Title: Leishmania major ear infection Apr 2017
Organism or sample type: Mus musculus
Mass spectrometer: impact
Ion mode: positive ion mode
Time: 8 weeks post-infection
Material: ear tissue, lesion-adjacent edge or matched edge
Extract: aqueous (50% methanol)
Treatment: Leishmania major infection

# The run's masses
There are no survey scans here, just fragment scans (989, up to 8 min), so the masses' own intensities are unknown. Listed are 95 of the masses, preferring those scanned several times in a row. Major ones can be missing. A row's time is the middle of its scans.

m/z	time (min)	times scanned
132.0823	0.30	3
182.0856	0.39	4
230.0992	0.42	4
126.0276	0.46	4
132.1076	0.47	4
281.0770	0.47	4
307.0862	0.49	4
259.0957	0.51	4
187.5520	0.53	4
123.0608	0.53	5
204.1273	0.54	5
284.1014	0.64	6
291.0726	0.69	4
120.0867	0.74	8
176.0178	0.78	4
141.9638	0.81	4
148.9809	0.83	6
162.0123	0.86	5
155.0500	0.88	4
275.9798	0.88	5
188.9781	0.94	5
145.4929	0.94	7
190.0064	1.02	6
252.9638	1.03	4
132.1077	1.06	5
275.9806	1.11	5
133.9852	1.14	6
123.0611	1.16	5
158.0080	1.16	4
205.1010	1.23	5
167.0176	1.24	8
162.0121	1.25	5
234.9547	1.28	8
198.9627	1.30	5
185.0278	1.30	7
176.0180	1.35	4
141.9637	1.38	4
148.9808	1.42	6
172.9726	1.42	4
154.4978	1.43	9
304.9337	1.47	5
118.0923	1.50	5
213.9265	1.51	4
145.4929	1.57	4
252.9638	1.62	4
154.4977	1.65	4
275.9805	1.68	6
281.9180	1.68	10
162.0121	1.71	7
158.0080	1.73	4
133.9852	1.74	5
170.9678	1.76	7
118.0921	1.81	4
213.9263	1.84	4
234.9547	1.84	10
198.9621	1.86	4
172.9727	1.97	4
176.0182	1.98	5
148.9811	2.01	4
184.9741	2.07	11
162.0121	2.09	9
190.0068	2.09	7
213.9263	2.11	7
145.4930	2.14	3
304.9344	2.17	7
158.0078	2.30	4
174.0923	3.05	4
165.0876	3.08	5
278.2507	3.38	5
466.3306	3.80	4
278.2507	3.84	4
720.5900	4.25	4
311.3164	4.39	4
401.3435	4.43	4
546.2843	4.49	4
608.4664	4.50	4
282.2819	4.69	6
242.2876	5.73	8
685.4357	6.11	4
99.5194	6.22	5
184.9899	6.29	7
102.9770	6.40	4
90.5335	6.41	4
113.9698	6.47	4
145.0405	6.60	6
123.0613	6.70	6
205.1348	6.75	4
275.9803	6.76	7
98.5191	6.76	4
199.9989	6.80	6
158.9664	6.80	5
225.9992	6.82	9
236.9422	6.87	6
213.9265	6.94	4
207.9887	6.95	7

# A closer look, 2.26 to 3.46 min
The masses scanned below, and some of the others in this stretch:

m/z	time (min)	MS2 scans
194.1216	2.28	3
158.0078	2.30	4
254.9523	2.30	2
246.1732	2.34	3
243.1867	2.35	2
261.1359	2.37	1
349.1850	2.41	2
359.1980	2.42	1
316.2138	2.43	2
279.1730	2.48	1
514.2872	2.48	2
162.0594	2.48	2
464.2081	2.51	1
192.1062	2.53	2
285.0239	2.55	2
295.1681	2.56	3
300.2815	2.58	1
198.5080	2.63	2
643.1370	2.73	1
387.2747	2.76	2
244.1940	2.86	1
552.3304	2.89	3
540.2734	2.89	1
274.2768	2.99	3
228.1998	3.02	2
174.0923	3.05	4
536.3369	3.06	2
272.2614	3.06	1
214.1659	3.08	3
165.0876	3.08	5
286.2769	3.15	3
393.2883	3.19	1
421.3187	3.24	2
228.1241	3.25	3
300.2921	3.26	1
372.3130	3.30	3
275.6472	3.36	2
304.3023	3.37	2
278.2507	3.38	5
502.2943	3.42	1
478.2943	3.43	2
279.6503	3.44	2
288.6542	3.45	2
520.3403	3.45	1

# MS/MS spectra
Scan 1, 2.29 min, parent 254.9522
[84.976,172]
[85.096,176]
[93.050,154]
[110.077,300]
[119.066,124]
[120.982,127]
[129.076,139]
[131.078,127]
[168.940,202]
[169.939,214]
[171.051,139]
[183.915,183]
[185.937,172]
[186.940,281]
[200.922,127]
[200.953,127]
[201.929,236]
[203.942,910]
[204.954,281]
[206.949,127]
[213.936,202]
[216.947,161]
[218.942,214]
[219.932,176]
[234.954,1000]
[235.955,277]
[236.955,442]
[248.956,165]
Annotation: Reads as inorganic or metal-containing ion. A better scan would help confirm this. Confidence 0.78.

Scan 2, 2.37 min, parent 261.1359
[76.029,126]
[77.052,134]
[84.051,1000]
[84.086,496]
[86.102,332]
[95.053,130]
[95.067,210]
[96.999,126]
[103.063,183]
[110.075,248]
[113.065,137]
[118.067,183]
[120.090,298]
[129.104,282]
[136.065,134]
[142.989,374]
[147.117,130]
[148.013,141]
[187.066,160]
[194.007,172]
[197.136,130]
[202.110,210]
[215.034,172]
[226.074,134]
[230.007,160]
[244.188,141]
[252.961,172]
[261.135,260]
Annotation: Unknown.

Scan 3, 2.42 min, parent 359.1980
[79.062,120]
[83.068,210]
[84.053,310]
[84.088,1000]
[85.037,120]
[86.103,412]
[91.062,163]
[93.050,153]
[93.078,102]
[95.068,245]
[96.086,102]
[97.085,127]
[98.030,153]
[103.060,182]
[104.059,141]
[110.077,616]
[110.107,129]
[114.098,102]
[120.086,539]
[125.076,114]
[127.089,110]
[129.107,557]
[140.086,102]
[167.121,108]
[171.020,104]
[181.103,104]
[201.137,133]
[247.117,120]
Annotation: No annotation.

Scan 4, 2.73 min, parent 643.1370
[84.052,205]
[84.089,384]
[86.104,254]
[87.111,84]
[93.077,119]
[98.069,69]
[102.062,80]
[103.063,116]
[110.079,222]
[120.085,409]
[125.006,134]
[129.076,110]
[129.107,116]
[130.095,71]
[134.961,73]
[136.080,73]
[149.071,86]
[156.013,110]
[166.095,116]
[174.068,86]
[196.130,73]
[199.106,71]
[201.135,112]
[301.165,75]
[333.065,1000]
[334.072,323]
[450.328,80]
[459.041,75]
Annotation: Likely Sulfadimethoxine, COc1cc(NS(=O)(=O)c2ccc(N)cc2)nc(OC)n1 (C12H14N4O4S, [2M+Na]+). Confidence 0.70. Class: Benzene and substituted derivatives. Another ion of the same compound would help confirm this.
Peak assignments:
- 120.085 = C5H14NS+
- 125.006 = C6H5OS+
- 136.080 = C5H14NOS+
- 149.071 = C8H9N2O+

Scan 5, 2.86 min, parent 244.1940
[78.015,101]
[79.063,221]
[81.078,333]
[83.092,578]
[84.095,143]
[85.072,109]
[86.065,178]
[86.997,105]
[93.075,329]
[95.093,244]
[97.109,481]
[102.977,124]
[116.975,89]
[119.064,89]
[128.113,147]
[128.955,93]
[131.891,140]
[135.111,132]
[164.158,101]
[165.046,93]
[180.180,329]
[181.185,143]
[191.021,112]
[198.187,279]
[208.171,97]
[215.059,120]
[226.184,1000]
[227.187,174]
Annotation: Mass differences fit H2O to 226.184, CH2O2 + H2O to 180.180.

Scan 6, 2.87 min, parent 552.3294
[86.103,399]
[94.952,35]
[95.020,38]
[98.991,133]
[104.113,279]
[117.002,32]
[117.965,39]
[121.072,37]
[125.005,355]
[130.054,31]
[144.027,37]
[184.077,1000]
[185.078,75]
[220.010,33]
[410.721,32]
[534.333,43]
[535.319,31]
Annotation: Tentative composition C26H51NO9P+. Much of the strong signal is not assigned to this ion.

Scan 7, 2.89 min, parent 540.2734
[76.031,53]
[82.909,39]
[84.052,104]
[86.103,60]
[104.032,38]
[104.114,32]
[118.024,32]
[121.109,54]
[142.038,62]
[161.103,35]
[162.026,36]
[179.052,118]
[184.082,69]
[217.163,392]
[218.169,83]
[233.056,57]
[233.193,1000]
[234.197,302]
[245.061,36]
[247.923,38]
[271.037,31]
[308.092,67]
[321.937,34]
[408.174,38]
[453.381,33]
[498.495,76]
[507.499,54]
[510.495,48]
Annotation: C26H42N3O7S+; most likely C26H41N3O7S as [M+H]+. No structure assigned. Confidence 0.88. Class: Carboxylic acids and derivatives.
Peak assignments:
- 184.082 = C5H14NO6+
- 217.163 = C12H25OS+
- 233.056 = C11H9N2O4+
- 308.092 = C10H18N3O6S+

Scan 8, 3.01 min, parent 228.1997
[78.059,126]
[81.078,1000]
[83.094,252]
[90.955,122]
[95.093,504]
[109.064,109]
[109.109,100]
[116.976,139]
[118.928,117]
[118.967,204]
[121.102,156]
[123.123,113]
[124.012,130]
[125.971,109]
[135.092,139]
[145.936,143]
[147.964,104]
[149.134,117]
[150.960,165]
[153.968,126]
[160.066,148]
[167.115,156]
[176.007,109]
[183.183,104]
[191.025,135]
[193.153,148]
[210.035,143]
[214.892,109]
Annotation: Unassigned.

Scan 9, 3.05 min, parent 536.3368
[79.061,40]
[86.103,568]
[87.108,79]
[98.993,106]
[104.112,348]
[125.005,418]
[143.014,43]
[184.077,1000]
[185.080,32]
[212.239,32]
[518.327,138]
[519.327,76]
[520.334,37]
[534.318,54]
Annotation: Tentative composition C26H51NO8P+. A better scan would help confirm this. Much of the strong signal is not assigned to this ion.

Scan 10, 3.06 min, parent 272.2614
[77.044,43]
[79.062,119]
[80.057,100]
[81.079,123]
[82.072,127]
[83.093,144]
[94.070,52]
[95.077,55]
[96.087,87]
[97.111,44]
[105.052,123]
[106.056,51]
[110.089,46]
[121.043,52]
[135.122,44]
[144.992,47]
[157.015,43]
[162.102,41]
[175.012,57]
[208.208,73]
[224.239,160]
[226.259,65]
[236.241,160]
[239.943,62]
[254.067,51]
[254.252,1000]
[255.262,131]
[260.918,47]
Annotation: Mass differences fit H2O to 254.252, 2 H2O to 236.241.

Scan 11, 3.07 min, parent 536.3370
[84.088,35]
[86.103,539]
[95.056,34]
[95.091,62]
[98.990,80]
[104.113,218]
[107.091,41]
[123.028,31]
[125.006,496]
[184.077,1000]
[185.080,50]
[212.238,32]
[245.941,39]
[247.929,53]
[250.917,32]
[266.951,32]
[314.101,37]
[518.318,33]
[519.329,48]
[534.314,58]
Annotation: Tentative composition C26H51NO8P+. A better scan would help confirm this. Much of the strong signal is not assigned to this ion.

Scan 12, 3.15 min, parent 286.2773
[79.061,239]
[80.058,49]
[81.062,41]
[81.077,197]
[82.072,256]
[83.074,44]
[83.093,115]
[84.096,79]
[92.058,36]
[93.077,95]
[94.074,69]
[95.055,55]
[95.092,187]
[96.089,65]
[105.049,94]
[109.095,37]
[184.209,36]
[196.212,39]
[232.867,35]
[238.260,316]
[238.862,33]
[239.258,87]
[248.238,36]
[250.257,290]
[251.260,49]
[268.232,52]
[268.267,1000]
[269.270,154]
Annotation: Mass differences fit H2O to 268.267, 2 H2O to 250.257.

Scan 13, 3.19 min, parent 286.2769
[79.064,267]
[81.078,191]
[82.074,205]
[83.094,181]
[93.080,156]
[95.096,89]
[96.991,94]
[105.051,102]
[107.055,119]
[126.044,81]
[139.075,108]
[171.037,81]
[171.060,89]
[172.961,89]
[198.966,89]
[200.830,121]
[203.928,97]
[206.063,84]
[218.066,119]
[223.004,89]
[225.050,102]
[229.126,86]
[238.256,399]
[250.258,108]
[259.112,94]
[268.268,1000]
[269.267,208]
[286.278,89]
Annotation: Mass differences fit H2O to 268.268, 2 H2O to 250.258.

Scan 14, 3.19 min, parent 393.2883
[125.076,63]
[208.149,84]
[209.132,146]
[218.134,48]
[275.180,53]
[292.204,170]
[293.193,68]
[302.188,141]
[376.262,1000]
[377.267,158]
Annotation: [M+NH4]+ of C21H33N3O3; best candidate, uncertain: CC(C)(C)C(=O)Nc1cc(NC(=O)C(C)(C)C)cc(NC(=O)C(C)(C)C)c1. Confidence 0.66. Class: Benzene and substituted derivatives.
Structure candidates for C21H33N3O3 [M+NH4]+, most likely first:
- CC(C)(C)C(=O)Nc1cc(NC(=O)C(C)(C)C)cc(NC(=O)C(C)(C)C)c1 (0.66)
- N-[3,5-bis(2-methylbutanoylamino)phenyl]-2-methylbutanamide, CCC(C)C(=O)Nc1cc(NC(=O)C(C)CC)cc(NC(=O)C(C)CC)c1 (0.05)
- none of these (0.29)
Peak assignments:
- 209.132 = C16H17+
- 292.204 = C16H26N3O2+
- 376.262 = C21H34N3O3+ (NH3 lost)

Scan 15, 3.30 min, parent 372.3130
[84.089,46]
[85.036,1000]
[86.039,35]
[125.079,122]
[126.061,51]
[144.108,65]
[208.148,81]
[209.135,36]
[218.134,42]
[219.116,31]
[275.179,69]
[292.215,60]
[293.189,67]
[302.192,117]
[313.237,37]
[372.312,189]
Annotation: Tentative composition C21H42NO4+. This spectrum alone may not be enough to confirm it.

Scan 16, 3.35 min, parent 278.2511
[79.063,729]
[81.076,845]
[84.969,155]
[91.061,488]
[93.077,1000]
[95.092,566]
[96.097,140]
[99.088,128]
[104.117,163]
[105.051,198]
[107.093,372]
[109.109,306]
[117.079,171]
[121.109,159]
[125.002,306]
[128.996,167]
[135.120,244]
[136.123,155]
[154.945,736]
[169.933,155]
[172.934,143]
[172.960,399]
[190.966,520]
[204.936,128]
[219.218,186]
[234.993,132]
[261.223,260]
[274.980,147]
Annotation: No confident match or formula.

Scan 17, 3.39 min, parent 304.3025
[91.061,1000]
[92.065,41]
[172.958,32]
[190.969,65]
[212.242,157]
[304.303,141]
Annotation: Tentative composition C21H38N+. A better scan would help confirm this. Much of the strong signal is not assigned to this ion.

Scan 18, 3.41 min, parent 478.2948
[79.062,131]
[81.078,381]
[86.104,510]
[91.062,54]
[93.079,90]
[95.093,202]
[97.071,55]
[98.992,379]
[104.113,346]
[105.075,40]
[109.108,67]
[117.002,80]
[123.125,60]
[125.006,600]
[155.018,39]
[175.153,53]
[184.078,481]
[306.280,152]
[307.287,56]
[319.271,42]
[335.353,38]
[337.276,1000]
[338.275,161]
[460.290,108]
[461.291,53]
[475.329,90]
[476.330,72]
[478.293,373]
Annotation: Tentative composition C23H45NO7P+.

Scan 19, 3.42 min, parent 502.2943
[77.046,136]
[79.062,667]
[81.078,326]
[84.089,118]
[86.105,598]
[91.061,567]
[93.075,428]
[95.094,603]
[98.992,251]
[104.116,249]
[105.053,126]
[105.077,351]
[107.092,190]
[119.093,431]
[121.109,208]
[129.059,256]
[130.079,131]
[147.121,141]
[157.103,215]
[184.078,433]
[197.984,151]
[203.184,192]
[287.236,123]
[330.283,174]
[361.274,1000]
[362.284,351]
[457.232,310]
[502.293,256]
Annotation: Formula only (level 4): ion C25H45NO7P+; adduct uncertain.
Peak assignments:
- 157.103 = C12H13+
- 184.078 = C12H10NO+
- 287.236 = C20H31O+
- 330.283 = C22H36NO+
- 361.274 = C23H37O3+
- 362.284 = C19H41NO3P+
- 502.293 = C25H45NO7P+ precursor

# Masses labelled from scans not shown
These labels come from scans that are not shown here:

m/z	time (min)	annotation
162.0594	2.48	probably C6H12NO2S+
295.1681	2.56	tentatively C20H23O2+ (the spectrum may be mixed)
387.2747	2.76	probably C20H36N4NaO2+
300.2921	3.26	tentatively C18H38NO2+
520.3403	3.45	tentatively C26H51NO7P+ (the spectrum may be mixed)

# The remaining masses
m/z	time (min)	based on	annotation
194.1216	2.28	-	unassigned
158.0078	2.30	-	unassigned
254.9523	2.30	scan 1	probably an inorganic or metal-containing ion
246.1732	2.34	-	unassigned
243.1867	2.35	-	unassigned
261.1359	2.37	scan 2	unassigned
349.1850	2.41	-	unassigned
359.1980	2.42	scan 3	unassigned
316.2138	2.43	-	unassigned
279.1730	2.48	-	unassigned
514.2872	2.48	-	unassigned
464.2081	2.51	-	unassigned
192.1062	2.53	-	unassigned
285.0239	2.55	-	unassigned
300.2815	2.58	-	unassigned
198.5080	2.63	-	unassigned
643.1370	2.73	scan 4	likely Sulfadimethoxine, C12H14N4O4S [2M+Na]+, often an added standard
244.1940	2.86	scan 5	unassigned
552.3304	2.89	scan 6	tentatively C26H51NO9P+ (the spectrum may be mixed)
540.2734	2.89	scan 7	probably C26H41N3O7S [M+H]+
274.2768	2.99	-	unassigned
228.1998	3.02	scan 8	unassigned
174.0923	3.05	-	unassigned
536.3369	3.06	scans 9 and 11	tentatively C26H51NO8P+ (the spectrum may be mixed)
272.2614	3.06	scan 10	unassigned
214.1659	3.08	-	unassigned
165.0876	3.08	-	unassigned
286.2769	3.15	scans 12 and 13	unassigned
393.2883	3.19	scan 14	tentatively CC(C)(C)C(=O)Nc1cc(NC(=O)C(C)(C)C)cc(NC(=O)C(C)(C)C)c1, C21H33N3O3 [M+NH4]+, usually a lab contaminant
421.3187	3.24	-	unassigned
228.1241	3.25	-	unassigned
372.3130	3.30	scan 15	tentatively C21H42NO4+
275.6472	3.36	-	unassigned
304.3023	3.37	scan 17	tentatively C21H38N+ (the spectrum may be mixed)
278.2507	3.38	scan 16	unassigned
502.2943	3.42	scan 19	C25H45NO7P+
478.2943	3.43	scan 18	tentatively C23H45NO7P+
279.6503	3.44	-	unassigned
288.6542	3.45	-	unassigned